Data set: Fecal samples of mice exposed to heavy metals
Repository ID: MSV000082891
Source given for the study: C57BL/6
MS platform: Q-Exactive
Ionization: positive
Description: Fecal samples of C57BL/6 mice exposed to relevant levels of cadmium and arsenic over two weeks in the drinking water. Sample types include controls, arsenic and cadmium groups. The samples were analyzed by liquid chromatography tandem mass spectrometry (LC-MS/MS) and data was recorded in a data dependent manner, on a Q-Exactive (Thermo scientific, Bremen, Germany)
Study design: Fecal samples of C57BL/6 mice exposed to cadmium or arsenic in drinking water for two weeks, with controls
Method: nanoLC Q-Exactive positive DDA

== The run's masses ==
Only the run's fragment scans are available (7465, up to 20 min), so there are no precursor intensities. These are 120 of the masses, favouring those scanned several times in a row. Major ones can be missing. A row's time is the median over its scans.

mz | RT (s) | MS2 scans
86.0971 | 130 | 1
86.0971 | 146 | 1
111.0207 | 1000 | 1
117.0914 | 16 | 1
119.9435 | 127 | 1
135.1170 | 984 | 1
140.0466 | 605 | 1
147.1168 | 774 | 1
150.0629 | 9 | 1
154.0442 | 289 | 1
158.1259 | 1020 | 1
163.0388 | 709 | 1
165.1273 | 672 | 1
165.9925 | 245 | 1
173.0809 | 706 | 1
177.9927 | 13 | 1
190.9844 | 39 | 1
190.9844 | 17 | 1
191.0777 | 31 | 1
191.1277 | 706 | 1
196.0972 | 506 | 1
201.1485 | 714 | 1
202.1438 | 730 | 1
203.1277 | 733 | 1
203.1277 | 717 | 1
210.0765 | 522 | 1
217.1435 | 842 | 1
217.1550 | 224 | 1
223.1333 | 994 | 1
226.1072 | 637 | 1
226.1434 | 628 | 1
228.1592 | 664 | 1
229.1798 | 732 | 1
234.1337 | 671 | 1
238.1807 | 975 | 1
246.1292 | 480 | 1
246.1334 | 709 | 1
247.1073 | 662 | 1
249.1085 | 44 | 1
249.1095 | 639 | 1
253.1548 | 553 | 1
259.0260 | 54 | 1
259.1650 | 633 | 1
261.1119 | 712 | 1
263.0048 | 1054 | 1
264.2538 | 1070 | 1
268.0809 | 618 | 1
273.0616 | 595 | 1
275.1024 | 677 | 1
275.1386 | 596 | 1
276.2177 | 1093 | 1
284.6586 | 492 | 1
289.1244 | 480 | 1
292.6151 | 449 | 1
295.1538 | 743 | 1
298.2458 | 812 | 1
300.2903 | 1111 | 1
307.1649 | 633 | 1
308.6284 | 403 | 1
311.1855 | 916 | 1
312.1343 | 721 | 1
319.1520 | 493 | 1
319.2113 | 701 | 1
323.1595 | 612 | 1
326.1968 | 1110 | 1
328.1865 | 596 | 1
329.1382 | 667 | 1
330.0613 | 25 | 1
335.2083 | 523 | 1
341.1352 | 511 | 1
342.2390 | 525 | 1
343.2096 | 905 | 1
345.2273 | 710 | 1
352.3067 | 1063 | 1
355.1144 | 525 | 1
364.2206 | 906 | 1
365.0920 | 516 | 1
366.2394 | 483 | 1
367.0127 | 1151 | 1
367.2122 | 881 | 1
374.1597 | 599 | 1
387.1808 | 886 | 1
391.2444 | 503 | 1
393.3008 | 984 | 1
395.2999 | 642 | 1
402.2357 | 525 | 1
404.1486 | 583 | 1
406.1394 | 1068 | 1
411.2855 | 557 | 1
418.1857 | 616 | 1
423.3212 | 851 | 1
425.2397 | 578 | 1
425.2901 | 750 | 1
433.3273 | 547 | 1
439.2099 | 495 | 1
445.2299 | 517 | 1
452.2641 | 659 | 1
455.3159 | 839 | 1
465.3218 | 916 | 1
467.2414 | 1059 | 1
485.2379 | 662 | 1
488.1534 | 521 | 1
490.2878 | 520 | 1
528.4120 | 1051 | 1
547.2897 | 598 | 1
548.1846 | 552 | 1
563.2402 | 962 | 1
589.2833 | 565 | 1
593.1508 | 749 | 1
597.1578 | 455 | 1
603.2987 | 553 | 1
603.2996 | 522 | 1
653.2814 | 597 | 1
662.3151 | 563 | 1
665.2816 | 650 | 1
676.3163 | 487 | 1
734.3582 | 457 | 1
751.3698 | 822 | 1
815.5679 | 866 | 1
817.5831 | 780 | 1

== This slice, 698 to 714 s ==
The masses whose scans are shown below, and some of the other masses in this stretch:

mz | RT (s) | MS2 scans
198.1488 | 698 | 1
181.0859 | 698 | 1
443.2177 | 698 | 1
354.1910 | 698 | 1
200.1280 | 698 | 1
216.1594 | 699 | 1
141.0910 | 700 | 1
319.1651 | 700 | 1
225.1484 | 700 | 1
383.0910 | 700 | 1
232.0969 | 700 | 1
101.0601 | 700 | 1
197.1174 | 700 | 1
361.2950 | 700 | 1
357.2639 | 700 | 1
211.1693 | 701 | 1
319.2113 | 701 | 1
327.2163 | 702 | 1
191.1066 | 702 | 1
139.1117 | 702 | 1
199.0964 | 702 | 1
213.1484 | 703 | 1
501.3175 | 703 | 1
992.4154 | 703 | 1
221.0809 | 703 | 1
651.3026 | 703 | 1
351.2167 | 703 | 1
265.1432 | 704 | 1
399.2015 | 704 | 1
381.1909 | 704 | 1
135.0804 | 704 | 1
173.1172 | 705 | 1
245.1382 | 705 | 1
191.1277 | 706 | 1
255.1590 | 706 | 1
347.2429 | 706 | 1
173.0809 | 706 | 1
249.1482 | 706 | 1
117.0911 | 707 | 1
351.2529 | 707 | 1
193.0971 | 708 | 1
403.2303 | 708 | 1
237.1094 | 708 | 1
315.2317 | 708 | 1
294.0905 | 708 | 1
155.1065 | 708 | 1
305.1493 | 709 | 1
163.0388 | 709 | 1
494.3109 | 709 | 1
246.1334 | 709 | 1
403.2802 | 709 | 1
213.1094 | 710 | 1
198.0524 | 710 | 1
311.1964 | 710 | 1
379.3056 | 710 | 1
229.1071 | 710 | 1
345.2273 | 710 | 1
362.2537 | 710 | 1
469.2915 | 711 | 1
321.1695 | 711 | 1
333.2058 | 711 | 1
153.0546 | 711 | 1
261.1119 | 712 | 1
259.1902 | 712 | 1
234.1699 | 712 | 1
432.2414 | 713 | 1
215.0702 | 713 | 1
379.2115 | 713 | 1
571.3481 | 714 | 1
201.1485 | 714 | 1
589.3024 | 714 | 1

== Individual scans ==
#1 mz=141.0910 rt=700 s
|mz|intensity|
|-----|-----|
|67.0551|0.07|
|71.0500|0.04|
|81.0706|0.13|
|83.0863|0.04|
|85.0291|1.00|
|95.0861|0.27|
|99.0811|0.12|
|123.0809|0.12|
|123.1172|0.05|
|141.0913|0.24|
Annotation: Composition C8H13O2+; not identified further.
Peak assignments:
- 67.0551 = C5H7+ (loss of C3H6O2)
- 71.0500 = C4H7O+ (loss of C4H6O)
- 81.0706 = C6H9+ (loss of C2H4O2)
- 83.0863 = C6H11+ (loss of C2H2O2)
- 85.0291 = C4H5O2+ (loss of C4H8)
- 95.0861 = C7H11+ (loss of CH2O2)
- 99.0811 = C6H11O+ (loss of C2H2O)
- 123.0809 = C8H11O+ (loss of H2O)
- 141.0913 = precursor

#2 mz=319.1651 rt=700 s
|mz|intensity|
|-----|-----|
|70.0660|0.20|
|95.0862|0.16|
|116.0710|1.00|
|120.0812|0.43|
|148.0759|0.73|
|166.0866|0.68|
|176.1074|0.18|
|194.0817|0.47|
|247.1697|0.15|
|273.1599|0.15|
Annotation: Likely formula C17H22N2O4 ([M+H]+, ion C17H23N2O4+).
Peak assignments:
- 70.0660 = C4H8N+
- 95.0862 = C7H11+
- 116.0710 = C5H10NO2+
- 120.0812 = C8H10N+
- 148.0759 = C9H10NO+
- 166.0866 = C9H12NO2+
- 176.1074 = C11H14NO+
- 194.0817 = C10H12NO3+
- 247.1697 = C16H23O2+ (loss of CN2O2)
- 273.1599 = C16H21N2O2+ (loss of CH2O2)

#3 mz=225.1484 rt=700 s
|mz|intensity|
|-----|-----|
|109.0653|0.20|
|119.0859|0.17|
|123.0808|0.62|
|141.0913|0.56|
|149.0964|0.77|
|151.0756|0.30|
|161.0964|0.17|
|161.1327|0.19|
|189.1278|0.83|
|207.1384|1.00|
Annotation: Composition C13H21O3+; not identified further.
Peak assignments:
- 109.0653 = C7H9O+
- 119.0859 = C9H11+
- 123.0808 = C8H11O+
- 141.0913 = C8H13O2+ (loss of C5H8O)
- 149.0964 = C10H13O+ (loss of C3H8O2)
- 151.0756 = C9H11O2+ (loss of C4H10O)
- 161.0964 = C11H13O+
- 161.1327 = C12H17+ (loss of CH2O2 + H2O)
- 189.1278 = C13H17O+ (loss of 2 H2O)
- 207.1384 = C13H19O2+ (loss of H2O)

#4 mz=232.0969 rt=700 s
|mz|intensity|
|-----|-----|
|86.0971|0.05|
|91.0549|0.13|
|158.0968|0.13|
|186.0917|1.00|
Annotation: Composition C13H14NO3+; not identified further.
Peak assignments:
- 91.0549 = C7H7+
- 158.0968 = C11H12N+ (loss of C2H2O3)
- 186.0917 = C12H12NO+ (loss of CH2O2)

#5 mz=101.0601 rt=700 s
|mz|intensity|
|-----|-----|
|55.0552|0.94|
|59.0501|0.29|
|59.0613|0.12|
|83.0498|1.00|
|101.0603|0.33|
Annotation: Composition C5H9O2+; not identified further. Class: Lactones.
Peak assignments:
- 55.0552 = C4H7+ (loss of CH2O2)
- 59.0501 = C3H7O+ (loss of C2H2O)
- 83.0498 = C5H7O+ (loss of H2O)
- 101.0603 = precursor

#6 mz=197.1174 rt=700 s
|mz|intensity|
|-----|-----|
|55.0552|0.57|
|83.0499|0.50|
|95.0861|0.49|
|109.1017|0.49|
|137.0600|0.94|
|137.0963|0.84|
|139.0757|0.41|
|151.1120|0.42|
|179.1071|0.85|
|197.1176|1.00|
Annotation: Composition C11H17O3+; not identified further.
Peak assignments:
- 55.0552 = C4H7+
- 83.0499 = C5H7O+
- 95.0861 = C7H11+
- 109.1017 = C8H13+ (loss of C3H4O3)
- 137.0600 = C8H9O2+ (loss of C3H8O)
- 137.0963 = C9H13O+ (loss of C2H4O2)
- 139.0757 = C8H11O2+ (loss of C3H6O)
- 151.1120 = C10H15O+ (loss of CH2O2)
- 179.1071 = C11H15O2+ (loss of H2O)
- 197.1176 = precursor

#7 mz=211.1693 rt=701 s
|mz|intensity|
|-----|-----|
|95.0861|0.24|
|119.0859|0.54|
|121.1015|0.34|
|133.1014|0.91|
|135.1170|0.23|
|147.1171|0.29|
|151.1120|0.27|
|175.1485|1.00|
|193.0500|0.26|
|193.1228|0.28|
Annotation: Likely formula C13H22O2 ([M+H]+, ion C13H23O2+).
Peak assignments:
- 95.0861 = C7H11+
- 121.1015 = C9H13+ (loss of C4H10O2)
- 133.1014 = C10H13+
- 135.1170 = C10H15+ (loss of C3H8O2)
- 147.1171 = C11H15+
- 151.1120 = C10H15O+ (loss of C3H8O)
- 175.1485 = C13H19+ (loss of 2 H2O)

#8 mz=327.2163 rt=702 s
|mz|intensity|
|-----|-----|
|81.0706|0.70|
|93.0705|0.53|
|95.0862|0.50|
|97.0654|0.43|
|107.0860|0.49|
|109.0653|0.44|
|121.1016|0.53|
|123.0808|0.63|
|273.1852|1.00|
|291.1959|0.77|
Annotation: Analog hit: FA 18:2;O3 | [M+H-H2O]+ | delta +15.9949 | +O. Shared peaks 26, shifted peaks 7. That gives C18H31O5+. The formula is firmer than the structure.
Peak assignments:
- 81.0706 = C6H9+
- 93.0705 = C7H9+
- 95.0862 = C7H11+
- 97.0654 = C6H9O+
- 107.0860 = C8H11+
- 109.0653 = C7H9O+
- 121.1016 = C9H13+
- 123.0808 = C8H11O+
- 273.1852 = C18H25O2+ (loss of 3 H2O)
- 291.1959 = C18H27O3+ (loss of 2 H2O)

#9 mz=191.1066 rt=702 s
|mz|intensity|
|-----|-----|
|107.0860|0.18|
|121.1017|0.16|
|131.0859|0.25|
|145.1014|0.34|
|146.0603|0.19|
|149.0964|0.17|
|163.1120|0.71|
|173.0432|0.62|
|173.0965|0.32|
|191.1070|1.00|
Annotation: Composition C12H15O2+; not identified further.
Peak assignments:
- 107.0860 = C8H11+ (loss of C4H4O2)
- 121.1017 = C9H13+ (loss of C3H2O2)
- 131.0859 = C10H11+ (loss of C2H4O2)
- 145.1014 = C11H13+ (loss of CH2O2)
- 149.0964 = C10H13O+ (loss of C2H2O)
- 163.1120 = C11H15O+ (loss of CO)
- 173.0965 = C12H13O+ (loss of H2O)
- 191.1070 = precursor

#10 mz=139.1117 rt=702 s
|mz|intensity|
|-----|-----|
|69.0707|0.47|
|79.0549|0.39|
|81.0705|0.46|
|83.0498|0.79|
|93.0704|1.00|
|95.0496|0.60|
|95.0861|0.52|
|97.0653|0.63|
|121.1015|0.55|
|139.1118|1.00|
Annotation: Composition C9H15O+; not identified further.
Peak assignments:
- 69.0707 = C5H9+ (loss of C4H6O)
- 79.0549 = C6H7+ (loss of C3H8O)
- 81.0705 = C6H9+ (loss of C3H6O)
- 83.0498 = C5H7O+ (loss of C4H8)
- 93.0704 = C7H9+ (loss of C2H6O)
- 95.0496 = C6H7O+ (loss of C3H8)
- 95.0861 = C7H11+ (loss of C2H4O)
- 97.0653 = C6H9O+ (loss of C3H6)
- 121.1015 = C9H13+ (loss of H2O)
- 139.1118 = precursor

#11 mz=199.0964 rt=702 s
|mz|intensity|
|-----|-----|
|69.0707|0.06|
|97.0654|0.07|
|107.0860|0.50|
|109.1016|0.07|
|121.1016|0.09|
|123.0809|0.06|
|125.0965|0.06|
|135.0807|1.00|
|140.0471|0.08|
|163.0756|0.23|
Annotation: Likely formula C10H14O4 ([M+H]+, ion C10H15O4+).
Peak assignments:
- 69.0707 = C5H9+
- 97.0654 = C6H9O+
- 107.0860 = C8H11+ (loss of C2H4O4)
- 109.1016 = C8H13+ (loss of C2H2O4)
- 121.1016 = C9H13+ (loss of CH2O4)
- 123.0809 = C8H11O+ (loss of C2H4O3)
- 125.0965 = C8H13O+ (loss of C2H2O3)
- 135.0807 = C9H11O+ (loss of CH2O2 + H2O)
- 163.0756 = C10H11O2+ (loss of 2 H2O)

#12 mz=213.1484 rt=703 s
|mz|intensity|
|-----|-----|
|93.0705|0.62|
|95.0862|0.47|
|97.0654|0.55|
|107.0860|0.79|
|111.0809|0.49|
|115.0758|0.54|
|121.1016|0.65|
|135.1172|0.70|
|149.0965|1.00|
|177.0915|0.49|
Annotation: Likely formula C12H20O3 ([M+H]+, ion C12H21O3+).
Peak assignments:
- 93.0705 = C7H9+
- 95.0862 = C7H11+
- 97.0654 = C6H9O+
- 107.0860 = C8H11+
- 111.0809 = C7H11O+
- 115.0758 = C6H11O2+ (loss of C6H10O)
- 121.1016 = C9H13+ (loss of C3H8O3)
- 135.1172 = C10H15+ (loss of C2H6O3)
- 149.0965 = C10H13O+

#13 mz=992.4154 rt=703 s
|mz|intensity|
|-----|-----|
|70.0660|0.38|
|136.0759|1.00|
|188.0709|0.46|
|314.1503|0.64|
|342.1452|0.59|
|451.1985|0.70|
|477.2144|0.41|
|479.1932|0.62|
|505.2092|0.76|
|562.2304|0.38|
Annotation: Level 3: C50H57N9O13 | [M+H]+ | Legumenin or isomer | N1C(=O)C(C(C)O)NC(=O)C2Cc3ccc(cc3)OC3CC(NC3=O)C(=O)N3CCCC3C(=O)NC(Cc3ccc(O)cc3)C(=O)NC(C(=O)NC(C(C)C)C(=O)N2)n2cc(c3ccccc32)CC1C(=O)O.
Peak assignments:
- 70.0660 = C4H8N+
- 136.0759 = C8H10NO+
- 188.0709 = C11H10NO2+

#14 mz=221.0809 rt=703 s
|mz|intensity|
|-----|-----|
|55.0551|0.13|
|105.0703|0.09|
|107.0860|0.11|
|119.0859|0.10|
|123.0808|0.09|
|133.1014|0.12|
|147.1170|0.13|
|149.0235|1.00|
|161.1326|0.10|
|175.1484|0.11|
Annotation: Composition C12H13O4+; not identified further.
Peak assignments:
- 55.0551 = C4H7+
- 105.0703 = C8H9+
- 107.0860 = C8H11+
- 119.0859 = C9H11+
- 123.0808 = C8H11O+ (loss of C4H2O3)
- 133.1014 = C10H13+ (loss of C2O4)
- 149.0235 = C8H5O3+ (loss of C4H8O)

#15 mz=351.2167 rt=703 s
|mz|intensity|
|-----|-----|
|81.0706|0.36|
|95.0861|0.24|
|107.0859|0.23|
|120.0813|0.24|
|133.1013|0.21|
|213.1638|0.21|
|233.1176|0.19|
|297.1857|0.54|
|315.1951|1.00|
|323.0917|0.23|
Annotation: Precursor ion composition C20H31O5+; no structure assigned.
Peak assignments:
- 81.0706 = C6H9+
- 95.0861 = C7H11+
- 107.0859 = C8H11+
- 133.1013 = C10H13+
- 213.1638 = C16H21+
- 233.1176 = C14H17O3+
- 297.1857 = C20H25O2+ (loss of 3 H2O)
- 315.1951 = C20H27O3+ (loss of 2 H2O)

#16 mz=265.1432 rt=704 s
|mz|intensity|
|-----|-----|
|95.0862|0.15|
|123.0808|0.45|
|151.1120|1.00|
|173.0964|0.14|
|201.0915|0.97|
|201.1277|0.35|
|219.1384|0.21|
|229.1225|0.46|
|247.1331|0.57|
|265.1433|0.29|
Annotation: Composition C15H21O4+; not identified further.
Peak assignments:
- 95.0862 = C7H11+
- 123.0808 = C8H11O+
- 151.1120 = C10H15O+
- 173.0964 = C12H13O+ (loss of C3H8O3)
- 201.0915 = C13H13O2+
- 201.1277 = C14H17O+ (loss of CH2O2 + H2O)
- 219.1384 = C14H19O2+ (loss of CH2O2)
- 229.1225 = C15H17O2+ (loss of 2 H2O)
- 247.1331 = C15H19O3+ (loss of H2O)
- 265.1433 = precursor

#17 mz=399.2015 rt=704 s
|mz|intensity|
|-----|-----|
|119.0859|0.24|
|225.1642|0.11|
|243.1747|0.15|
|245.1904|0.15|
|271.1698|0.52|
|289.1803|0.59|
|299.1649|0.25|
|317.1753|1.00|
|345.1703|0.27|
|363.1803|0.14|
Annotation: Likely formula C20H30O8 ([M+H]+, ion C20H31O8+).
Peak assignments:
- 119.0859 = C9H11+
- 225.1642 = C17H21+
- 243.1747 = C17H23O+
- 245.1904 = C17H25O+
- 271.1698 = C18H23O2+
- 289.1803 = C18H25O3+
- 299.1649 = C19H23O3+
- 317.1753 = C19H25O4+
- 345.1703 = C20H25O5+ (loss of 3 H2O)
- 363.1803 = C20H27O6+ (loss of 2 H2O)

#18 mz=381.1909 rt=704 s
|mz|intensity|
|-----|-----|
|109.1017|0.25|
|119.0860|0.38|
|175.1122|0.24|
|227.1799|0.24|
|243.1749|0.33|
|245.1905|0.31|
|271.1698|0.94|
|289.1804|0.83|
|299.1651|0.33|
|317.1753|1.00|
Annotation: Comes out with scan 17, and the two masses fit one molecule, C20H30O8, as [M+H]+ there and [M+H-H2O]+ here. The ion is then C20H29O7+.
Peak assignments:
- 109.1017 = C8H13+
- 119.0860 = C9H11+
- 175.1122 = C12H15O+
- 227.1799 = C17H23+
- 243.1749 = C17H23O+
- 245.1905 = C17H25O+
- 271.1698 = C18H23O2+
- 289.1804 = C18H25O3+ (loss of C2H4O4)
- 299.1651 = C19H23O3+
- 317.1753 = C19H25O4+ (loss of CH2O2 + H2O)

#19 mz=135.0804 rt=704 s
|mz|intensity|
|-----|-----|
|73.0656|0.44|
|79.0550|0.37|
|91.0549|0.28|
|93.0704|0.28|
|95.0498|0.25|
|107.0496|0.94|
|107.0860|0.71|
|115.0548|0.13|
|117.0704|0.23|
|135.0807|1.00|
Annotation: Composition C9H11O+; not identified further.
Peak assignments:
- 79.0550 = C6H7+ (loss of C3H4O)
- 91.0549 = C7H7+ (loss of C2H4O)
- 93.0704 = C7H9+ (loss of C2H2O)
- 95.0498 = C6H7O+ (loss of C3H4)
- 107.0496 = C7H7O+ (loss of C2H4)
- 107.0860 = C8H11+ (loss of CO)
- 117.0704 = C9H9+ (loss of H2O)
- 135.0807 = precursor

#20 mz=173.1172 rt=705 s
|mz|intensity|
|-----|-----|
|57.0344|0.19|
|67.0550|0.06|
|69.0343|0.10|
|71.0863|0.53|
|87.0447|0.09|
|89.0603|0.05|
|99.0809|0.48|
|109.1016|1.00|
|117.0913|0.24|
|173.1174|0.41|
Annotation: Composition C9H17O3+; not identified further. Another ion of the same compound would help confirm this.
Peak assignments:
- 57.0344 = C3H5O+
- 67.0550 = C5H7+
- 69.0343 = C4H5O+
- 71.0863 = C5H11+
- 87.0447 = C4H7O2+ (loss of C5H10O)
- 89.0603 = C4H9O2+ (loss of C5H8O)
- 99.0809 = C6H11O+ (loss of C3H6O2)
- 109.1016 = C8H13+ (loss of CH2O2 + H2O)
- 117.0913 = C6H13O2+ (loss of C3H4O)
- 173.1174 = precursor

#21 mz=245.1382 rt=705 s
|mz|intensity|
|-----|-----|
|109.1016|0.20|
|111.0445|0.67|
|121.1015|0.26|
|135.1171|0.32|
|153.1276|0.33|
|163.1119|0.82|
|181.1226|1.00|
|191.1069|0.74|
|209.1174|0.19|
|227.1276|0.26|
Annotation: Likely formula C12H20O5 ([M+H]+, ion C12H21O5+).
Peak assignments:
- 109.1016 = C8H13+
- 111.0445 = C6H7O2+
- 121.1015 = C9H13+
- 135.1171 = C10H15+
- 153.1276 = C10H17O+ (loss of C2H4O4)
- 163.1119 = C11H15O+
- 181.1226 = C11H17O2+ (loss of CH2O2 + H2O)
- 191.1069 = C12H15O2+ (loss of 3 H2O)
- 209.1174 = C12H17O3+ (loss of 2 H2O)
- 227.1276 = C12H19O4+ (loss of H2O)

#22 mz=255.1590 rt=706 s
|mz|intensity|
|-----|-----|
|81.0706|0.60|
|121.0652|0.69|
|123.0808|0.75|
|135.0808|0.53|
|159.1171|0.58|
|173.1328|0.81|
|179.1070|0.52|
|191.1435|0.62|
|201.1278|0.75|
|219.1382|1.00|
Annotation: Likely formula C14H22O4 ([M+H]+, ion C14H23O4+).
Peak assignments:
- 81.0706 = C6H9+
- 121.0652 = C8H9O+
- 123.0808 = C8H11O+
- 135.0808 = C9H11O+
- 159.1171 = C12H15+
- 173.1328 = C13H17+
- 179.1070 = C11H15O2+ (loss of C3H8O2)
- 191.1435 = C13H19O+ (loss of CH2O2 + H2O)
- 201.1278 = C14H17O+ (loss of 3 H2O)
- 219.1382 = C14H19O2+ (loss of 2 H2O)

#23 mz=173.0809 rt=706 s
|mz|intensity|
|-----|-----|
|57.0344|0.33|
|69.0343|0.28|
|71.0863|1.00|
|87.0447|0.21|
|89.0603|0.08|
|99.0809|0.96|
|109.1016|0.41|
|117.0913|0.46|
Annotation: Composition C8H13O4+; not identified further.
Peak assignments:
- 57.0344 = C3H5O+
- 69.0343 = C4H5O+
- 71.0863 = C5H11+
- 87.0447 = C4H7O2+ (loss of C4H6O2)
- 89.0603 = C4H9O2+ (loss of C4H4O2)
- 99.0809 = C6H11O+ (loss of C2H2O3)
- 117.0913 = C6H13O2+ (loss of C2O2)

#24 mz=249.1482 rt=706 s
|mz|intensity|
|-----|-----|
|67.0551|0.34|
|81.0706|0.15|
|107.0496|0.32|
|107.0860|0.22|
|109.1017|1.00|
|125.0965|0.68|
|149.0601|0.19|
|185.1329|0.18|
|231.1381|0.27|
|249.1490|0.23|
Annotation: Composition C15H21O3+; not identified further.
Peak assignments:
- 67.0551 = C5H7+
- 81.0706 = C6H9+
- 107.0496 = C7H7O+
- 107.0860 = C8H11+
- 109.1017 = C8H13+
- 125.0965 = C8H13O+
- 149.0601 = C9H9O2+
- 185.1329 = C14H17+ (loss of CH2O2 + H2O)
- 231.1381 = C15H19O2+ (loss of H2O)
- 249.1490 = precursor

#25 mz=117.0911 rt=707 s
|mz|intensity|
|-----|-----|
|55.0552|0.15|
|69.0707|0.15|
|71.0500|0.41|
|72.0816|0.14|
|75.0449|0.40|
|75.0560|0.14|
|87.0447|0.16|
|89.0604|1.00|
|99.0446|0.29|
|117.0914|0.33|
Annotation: Composition C6H13O2+; not identified further.
Peak assignments:
- 55.0552 = C4H7+ (loss of C2H6O2)
- 69.0707 = C5H9+ (loss of CH4O2)
- 71.0500 = C4H7O+ (loss of C2H6O)
- 75.0449 = C3H7O2+ (loss of C3H6)
- 87.0447 = C4H7O2+ (loss of C2H6)
- 89.0604 = C4H9O2+ (loss of C2H4)
- 117.0914 = precursor

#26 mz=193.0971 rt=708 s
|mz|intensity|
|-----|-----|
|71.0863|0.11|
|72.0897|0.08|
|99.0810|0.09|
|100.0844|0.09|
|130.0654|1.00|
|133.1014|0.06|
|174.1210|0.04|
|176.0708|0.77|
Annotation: Composition C10H13N2O2+; not identified further.
Ranked candidates for C10H9NO2 [M+NH4]+:
- Indole-3-acetic acid, O=C(O)Cc1c[nH]c2ccccc12: 49%
- not listed: 51%
Peak assignments:
- 99.0810 = C6H11O+ (loss of C4H2N2O)
- 130.0654 = C9H8N+ (loss of CH5NO2)
- 176.0708 = C10H10NO2+ (loss of NH3)

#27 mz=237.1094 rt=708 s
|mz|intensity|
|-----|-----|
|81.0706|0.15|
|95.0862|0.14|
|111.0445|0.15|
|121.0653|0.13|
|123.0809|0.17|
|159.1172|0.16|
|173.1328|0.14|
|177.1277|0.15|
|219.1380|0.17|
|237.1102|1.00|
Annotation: Tentative composition C11H18NaO4+.
Peak assignments:
- 81.0706 = C6H9+
- 95.0862 = C7H11+
- 111.0445 = C6H7O2+
- 121.0653 = C8H9O+
- 123.0809 = C8H11O+
- 237.1102 = precursor

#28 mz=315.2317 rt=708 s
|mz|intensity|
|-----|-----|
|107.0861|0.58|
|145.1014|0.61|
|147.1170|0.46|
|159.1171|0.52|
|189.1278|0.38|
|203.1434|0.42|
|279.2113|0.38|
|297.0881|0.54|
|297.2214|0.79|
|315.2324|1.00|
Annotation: Composition C21H31O2+; not identified further. Class: Steroids and steroid derivatives.
Peak assignments:
- 107.0861 = C8H11+
- 145.1014 = C11H13+
- 147.1170 = C11H15+
- 159.1171 = C12H15+
- 189.1278 = C13H17O+
- 203.1434 = C14H19O+
- 279.2113 = C21H27+ (loss of 2 H2O)
- 297.2214 = C21H29O+ (loss of H2O)
- 315.2324 = precursor

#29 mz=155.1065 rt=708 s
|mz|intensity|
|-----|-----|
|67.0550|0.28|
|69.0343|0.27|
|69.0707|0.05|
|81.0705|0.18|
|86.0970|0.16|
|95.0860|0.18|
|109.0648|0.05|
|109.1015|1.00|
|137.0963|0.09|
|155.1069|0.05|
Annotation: [M+H]+ of FA 9:2, C9H14O2; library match, given at the level the spectrum supports. Double-bond position and branching are not determined. Compound class: fatty acid.
Peak assignments:
- 67.0550 = C5H7+ (loss of C4H8O2)
- 69.0707 = C5H9+ (loss of C4H6O2)
- 81.0705 = C6H9+ (loss of C3H6O2)
- 95.0860 = C7H11+ (loss of C2H4O2)
- 109.0648 = C7H9O+ (loss of C2H6O)
- 109.1015 = C8H13+ (loss of CH2O2)
- 137.0963 = C9H13O+ (loss of H2O)
- 155.1069 = precursor

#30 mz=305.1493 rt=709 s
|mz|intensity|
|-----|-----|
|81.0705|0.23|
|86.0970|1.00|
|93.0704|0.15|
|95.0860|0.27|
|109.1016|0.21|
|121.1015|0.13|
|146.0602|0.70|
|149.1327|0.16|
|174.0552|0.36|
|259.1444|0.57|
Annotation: Likely formula C16H20N2O4 ([M+H]+, ion C16H21N2O4+). Class: Carboxylic acids and derivatives.
Ranked candidates for C16H20N2O4 [M+H]+:
- CCC(C)C(NC(=O)CC1C(=O)Nc2ccccc21)C(=O)O (in silico): 12%
- not listed: 88%
Peak assignments:
- 81.0705 = C6H9+
- 86.0970 = C5H12N+
- 93.0704 = C7H9+
- 95.0860 = C7H11+
- 109.1016 = C8H13+
- 121.1015 = C9H13+
- 146.0602 = C9H8NO+
- 149.1327 = C11H17+
- 174.0552 = C10H8NO2+
- 259.1444 = C15H19N2O2+ (loss of CH2O2)

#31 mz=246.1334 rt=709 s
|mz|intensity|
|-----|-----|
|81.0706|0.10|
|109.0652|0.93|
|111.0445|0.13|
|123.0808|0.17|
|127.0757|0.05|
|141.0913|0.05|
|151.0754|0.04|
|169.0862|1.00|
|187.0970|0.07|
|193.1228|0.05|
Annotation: Likely formula C11H16O5 ([M+NH4]+, ion C11H20NO5+).
Peak assignments:
- 81.0706 = C6H9+
- 109.0652 = C7H9O+
- 111.0445 = C6H7O2+
- 123.0808 = C8H11O+
- 127.0757 = C7H11O2+
- 141.0913 = C8H13O2+
- 151.0754 = C9H11O2+
- 169.0862 = C9H13O3+ (loss of C2H7NO2)
- 187.0970 = C9H15O4+ (loss of C2H5NO)

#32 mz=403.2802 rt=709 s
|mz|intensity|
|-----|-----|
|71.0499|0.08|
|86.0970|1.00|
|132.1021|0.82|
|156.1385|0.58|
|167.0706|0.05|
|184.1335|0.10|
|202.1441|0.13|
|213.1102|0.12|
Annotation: Composition C20H39N2O6+; not identified further. Class: Carboxylic acids and derivatives.
Ranked candidates for C10H19NO3 [2M+H]+:
- C4:0 N-Acyl Leucine, CCCC(=O)NC(CC(C)C)C(=O)O: 21%
- N-butyryl-isoleucine, CCCC(=O)NC(C(=O)O)C(C)CC: 14%
- 2-(butanoylamino)hexanoic acid, CCCCC(NC(=O)CCC)C(=O)O: 6%
- not listed: 59%
Peak assignments:
- 71.0499 = C4H7O+
- 86.0970 = C5H12N+
- 132.1021 = C6H14NO2+
- 156.1385 = C9H18NO+
- 167.0706 = C9H11O3+
- 184.1335 = C10H18NO2+
- 202.1441 = C10H20NO3+
- 213.1102 = C6H17N2O6+

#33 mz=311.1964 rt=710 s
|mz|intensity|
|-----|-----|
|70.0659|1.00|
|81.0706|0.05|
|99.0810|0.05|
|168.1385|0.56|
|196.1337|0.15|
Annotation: Likely formula C16H26N2O4 ([M+H]+, ion C16H27N2O4+).
Ranked candidates for C16H26N2O4 [M+H]+:
- CCCCCC(=O)N1CCCC1C(=O)N1CCCC1C(=O)O (in silico): 16%
- not listed: 84%
Peak assignments:
- 70.0659 = C4H8N+
- 81.0706 = C6H9+
- 99.0810 = C6H11O+
- 168.1385 = C10H18NO+
- 196.1337 = C11H18NO2+

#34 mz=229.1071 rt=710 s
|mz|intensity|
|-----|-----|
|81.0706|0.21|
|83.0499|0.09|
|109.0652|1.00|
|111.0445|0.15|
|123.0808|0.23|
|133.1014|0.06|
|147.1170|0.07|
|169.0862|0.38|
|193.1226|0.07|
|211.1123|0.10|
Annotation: Comes out with scan 31, and the two masses fit one molecule, C11H16O5, as [M+NH4]+ there and [M+H]+ here. That would make the ion C11H17O5+.
Peak assignments:
- 81.0706 = C6H9+
- 83.0499 = C5H7O+
- 109.0652 = C7H9O+
- 111.0445 = C6H7O2+
- 123.0808 = C8H11O+
- 133.1014 = C10H13+ (loss of CH4O5)
- 169.0862 = C9H13O3+ (loss of C2H4O2)

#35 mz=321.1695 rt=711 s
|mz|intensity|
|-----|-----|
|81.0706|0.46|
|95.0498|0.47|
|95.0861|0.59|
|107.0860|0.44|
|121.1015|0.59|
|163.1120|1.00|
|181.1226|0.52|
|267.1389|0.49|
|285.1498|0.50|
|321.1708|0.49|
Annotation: Ion C18H25O5+; neutral C18H24O5, RDBE 7; structure open.
Peak assignments:
- 81.0706 = C6H9+
- 95.0498 = C6H7O+
- 95.0861 = C7H11+
- 107.0860 = C8H11+
- 121.1015 = C9H13+
- 163.1120 = C11H15O+
- 181.1226 = C11H17O2+
- 267.1389 = C18H19O2+ (loss of 3 H2O)
- 285.1498 = C18H21O3+ (loss of 2 H2O)
- 321.1708 = precursor

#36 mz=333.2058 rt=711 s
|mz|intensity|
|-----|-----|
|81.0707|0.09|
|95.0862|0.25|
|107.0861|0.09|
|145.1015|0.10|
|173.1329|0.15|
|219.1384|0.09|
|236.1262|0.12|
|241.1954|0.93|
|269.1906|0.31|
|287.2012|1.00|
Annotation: Likely formula C20H28O4 ([M+H]+, ion C20H29O4+). Class: Prenol lipids.
Ranked candidates for C20H28O4 [M+H]+:
- Gibberellin A12, C=C1CC23CC1CCC2C1(C)CCCC(C)(C(=O)O)C1C3C(=O)O: 12%
- not listed: 88%
Peak assignments:
- 81.0707 = C6H9+
- 95.0862 = C7H11+
- 107.0861 = C8H11+
- 145.1015 = C11H13+
- 173.1329 = C13H17+
- 219.1384 = C14H19O2+
- 241.1954 = C18H25+ (loss of C2H4O4)
- 269.1906 = C19H25O+ (loss of CH2O2 + H2O)
- 287.2012 = C19H27O2+ (loss of CH2O2)

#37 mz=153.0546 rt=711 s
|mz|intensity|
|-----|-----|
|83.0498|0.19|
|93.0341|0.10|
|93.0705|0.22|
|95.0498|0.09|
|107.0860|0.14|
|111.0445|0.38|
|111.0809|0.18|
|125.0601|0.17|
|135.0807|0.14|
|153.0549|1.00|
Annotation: Composition C8H9O3+; not identified further.
Peak assignments:
- 83.0498 = C5H7O+ (loss of C3H2O2)
- 93.0341 = C6H5O+ (loss of C2H4O2)
- 95.0498 = C6H7O+ (loss of C2H2O2)
- 111.0445 = C6H7O2+ (loss of C2H2O)
- 125.0601 = C7H9O2+ (loss of CO)
- 153.0549 = precursor

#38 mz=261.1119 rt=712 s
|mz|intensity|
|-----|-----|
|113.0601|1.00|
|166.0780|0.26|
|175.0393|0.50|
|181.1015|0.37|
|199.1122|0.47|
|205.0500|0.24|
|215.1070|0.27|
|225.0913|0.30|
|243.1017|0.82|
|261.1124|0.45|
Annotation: Composition C15H17O4+; not identified further.
Peak assignments:
- 113.0601 = C6H9O2+
- 166.0780 = C13H10+•
- 175.0393 = C10H7O3+ (loss of C5H10O)
- 181.1015 = C14H13+ (loss of CH4O4)
- 199.1122 = C14H15O+ (loss of CH2O3)
- 205.0500 = C11H9O4+ (loss of C4H8)
- 215.1070 = C14H15O2+ (loss of CH2O2)
- 225.0913 = C15H13O2+ (loss of 2 H2O)
- 243.1017 = C15H15O3+ (loss of H2O)
- 261.1124 = precursor

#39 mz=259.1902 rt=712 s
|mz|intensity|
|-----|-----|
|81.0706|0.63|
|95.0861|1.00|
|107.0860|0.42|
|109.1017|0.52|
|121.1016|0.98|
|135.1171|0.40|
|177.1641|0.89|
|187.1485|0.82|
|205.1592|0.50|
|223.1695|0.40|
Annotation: Likely formula C14H26O4 ([M+H]+, ion C14H27O4+).
Peak assignments:
- 81.0706 = C6H9+
- 95.0861 = C7H11+
- 107.0860 = C8H11+
- 109.1017 = C8H13+
- 121.1016 = C9H13+
- 135.1171 = C10H15+
- 177.1641 = C13H21+
- 187.1485 = C14H19+
- 205.1592 = C14H21O+ (loss of 3 H2O)
- 223.1695 = C14H23O2+ (loss of 2 H2O)

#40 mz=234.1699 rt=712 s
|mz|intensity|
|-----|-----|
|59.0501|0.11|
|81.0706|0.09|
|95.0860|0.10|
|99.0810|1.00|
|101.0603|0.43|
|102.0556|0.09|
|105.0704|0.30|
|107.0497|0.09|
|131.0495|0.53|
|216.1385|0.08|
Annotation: Likely formula C11H20O4 ([M+NH4]+, ion C11H24NO4+).
Peak assignments:
- 59.0501 = C3H7O+
- 81.0706 = C6H9+
- 95.0860 = C7H11+
- 99.0810 = C6H11O+
- 101.0603 = C5H9O2+
- 105.0704 = C8H9+
- 107.0497 = C7H7O+

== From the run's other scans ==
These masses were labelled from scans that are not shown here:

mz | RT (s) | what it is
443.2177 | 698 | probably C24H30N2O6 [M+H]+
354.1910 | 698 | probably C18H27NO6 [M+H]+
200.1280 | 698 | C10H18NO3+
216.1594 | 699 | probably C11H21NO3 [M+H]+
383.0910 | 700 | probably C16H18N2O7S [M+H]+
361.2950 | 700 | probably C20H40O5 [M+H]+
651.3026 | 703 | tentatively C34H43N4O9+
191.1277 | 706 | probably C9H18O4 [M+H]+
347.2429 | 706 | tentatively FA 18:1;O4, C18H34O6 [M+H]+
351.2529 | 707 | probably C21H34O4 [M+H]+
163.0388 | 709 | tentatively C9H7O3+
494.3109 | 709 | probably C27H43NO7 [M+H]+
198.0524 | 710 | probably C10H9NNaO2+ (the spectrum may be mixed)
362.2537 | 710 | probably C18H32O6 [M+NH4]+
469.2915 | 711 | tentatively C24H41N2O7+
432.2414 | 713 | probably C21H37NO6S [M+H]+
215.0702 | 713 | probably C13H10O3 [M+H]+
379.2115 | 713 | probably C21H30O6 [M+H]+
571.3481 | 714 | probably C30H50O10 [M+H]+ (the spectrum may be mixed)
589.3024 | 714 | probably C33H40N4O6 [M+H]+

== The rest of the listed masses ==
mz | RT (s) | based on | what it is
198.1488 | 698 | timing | probably [M+H-H2O]+ of the molecule that gives 216.1594 (C11H21NO3)
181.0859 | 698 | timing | probably [M+H-H2O]+ of the molecule that gives 199.0964 (C10H14O4)
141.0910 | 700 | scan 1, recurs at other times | C8H13O2+ (perhaps background, or a peak's tail)
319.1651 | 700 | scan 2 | probably C17H22N2O4 [M+H]+
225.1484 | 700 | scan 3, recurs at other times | C13H21O3+ (perhaps background, or a peak's tail)
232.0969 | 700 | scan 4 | C13H14NO3+
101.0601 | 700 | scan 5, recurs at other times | C5H9O2+ (perhaps background, or a peak's tail)
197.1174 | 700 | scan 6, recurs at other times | C11H17O3+ (perhaps background, or a peak's tail)
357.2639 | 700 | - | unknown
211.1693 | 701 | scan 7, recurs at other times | probably C13H22O2 [M+H]+ (perhaps background, or a peak's tail)
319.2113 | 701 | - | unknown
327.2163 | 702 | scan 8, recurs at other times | C18H31O5+ (perhaps background, or a peak's tail)
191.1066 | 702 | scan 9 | C12H15O2+
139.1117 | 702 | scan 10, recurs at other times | C9H15O+ (perhaps background, or a peak's tail)
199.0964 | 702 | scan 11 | probably C10H14O4 [M+H]+
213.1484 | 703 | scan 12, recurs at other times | probably C12H20O3 [M+H]+ (perhaps background, or a peak's tail)
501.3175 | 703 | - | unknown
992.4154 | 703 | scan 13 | tentatively Legumenin or an isomer, C50H57N9O13 [M+H]+
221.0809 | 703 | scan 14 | C12H13O4+
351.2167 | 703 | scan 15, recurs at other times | C20H31O5+ (perhaps background, or a peak's tail)
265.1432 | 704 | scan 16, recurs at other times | C15H21O4+ (perhaps background, or a peak's tail)
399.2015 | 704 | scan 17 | probably C20H30O8 [M+H]+
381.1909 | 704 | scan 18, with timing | probably [M+H-H2O]+ of the molecule that gives 399.2015 (C20H30O8)
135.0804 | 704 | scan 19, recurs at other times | C9H11O+ (perhaps background, or a peak's tail)
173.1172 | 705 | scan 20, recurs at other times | probably C9H17O3+ (perhaps background, or a peak's tail)
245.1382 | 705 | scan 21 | probably C12H20O5 [M+H]+
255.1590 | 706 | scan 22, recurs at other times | probably C14H22O4 [M+H]+ (perhaps background, or a peak's tail)
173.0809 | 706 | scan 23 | C8H13O4+
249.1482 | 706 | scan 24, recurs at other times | C15H21O3+ (perhaps background, or a peak's tail)
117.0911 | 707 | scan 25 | C6H13O2+
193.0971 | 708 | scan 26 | C10H13N2O2+
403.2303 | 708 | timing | probably [2M+Na]+ of the molecule that gives 191.1277 (C9H18O4)
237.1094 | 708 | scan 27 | tentatively C11H18NaO4+
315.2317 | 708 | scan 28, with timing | probably [M+H-2H2O]+ of the molecule that gives 351.2529 (C21H34O4)
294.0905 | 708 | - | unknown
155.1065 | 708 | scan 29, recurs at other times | putatively FA 9:2, C9H14O2 [M+H]+ (perhaps background, or a peak's tail)
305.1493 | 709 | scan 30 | probably C16H20N2O4 [M+H]+
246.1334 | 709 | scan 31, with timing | probably [M+NH4]+ of the molecule that gives 229.1071 (C11H16O5)
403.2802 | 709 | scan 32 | C20H39N2O6+
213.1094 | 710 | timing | probably [M+Na]+ of the molecule that gives 191.1277 (C9H18O4)
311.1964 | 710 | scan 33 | probably C16H26N2O4 [M+H]+
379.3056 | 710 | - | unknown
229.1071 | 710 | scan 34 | probably C11H16O5 [M+H]+
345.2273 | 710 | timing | probably [M+H]+ of the molecule that gives 362.2537 (C18H32O6)
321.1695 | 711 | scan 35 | C18H25O5+
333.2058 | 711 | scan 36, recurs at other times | probably C20H28O4 [M+H]+ (perhaps background, or a peak's tail)
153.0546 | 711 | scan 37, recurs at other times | C8H9O3+ (perhaps background, or a peak's tail)
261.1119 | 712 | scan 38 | C15H17O4+
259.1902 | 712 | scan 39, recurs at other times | probably C14H26O4 [M+H]+ (perhaps background, or a peak's tail)
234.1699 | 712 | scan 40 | probably C11H20O4 [M+NH4]+
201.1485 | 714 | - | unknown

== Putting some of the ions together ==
- At 699 s, 2 masses probably come from one molecule, C11H21NO3: 216.1594 [M+H]+ and 198.1488 [M+H-H2O]+.
- At 702 s, 2 masses probably come from one molecule, C10H14O4: 199.0964 [M+H]+ and 181.0859 [M+H-H2O]+.
- At 704 s, 2 masses probably come from one molecule, C20H30O8: 399.2015 [M+H]+ and 381.1909 [M+H-H2O]+.
- At 706 s, 3 masses probably come from one molecule, C9H18O4: 191.1277 [M+H]+, 213.1094 [M+Na]+ and 403.2303 [2M+Na]+.
- At 707 s, 2 masses probably come from one molecule, C21H34O4: 351.2529 [M+H]+ and 315.2317 [M+H-2H2O]+.
- At 710 s, 2 masses probably come from one molecule, C11H16O5: 229.1071 [M+H]+ and 246.1334 [M+NH4]+.
- At 710 s, 2 masses probably come from one molecule, C18H32O6: 362.2537 [M+NH4]+ and 345.2273 [M+H]+.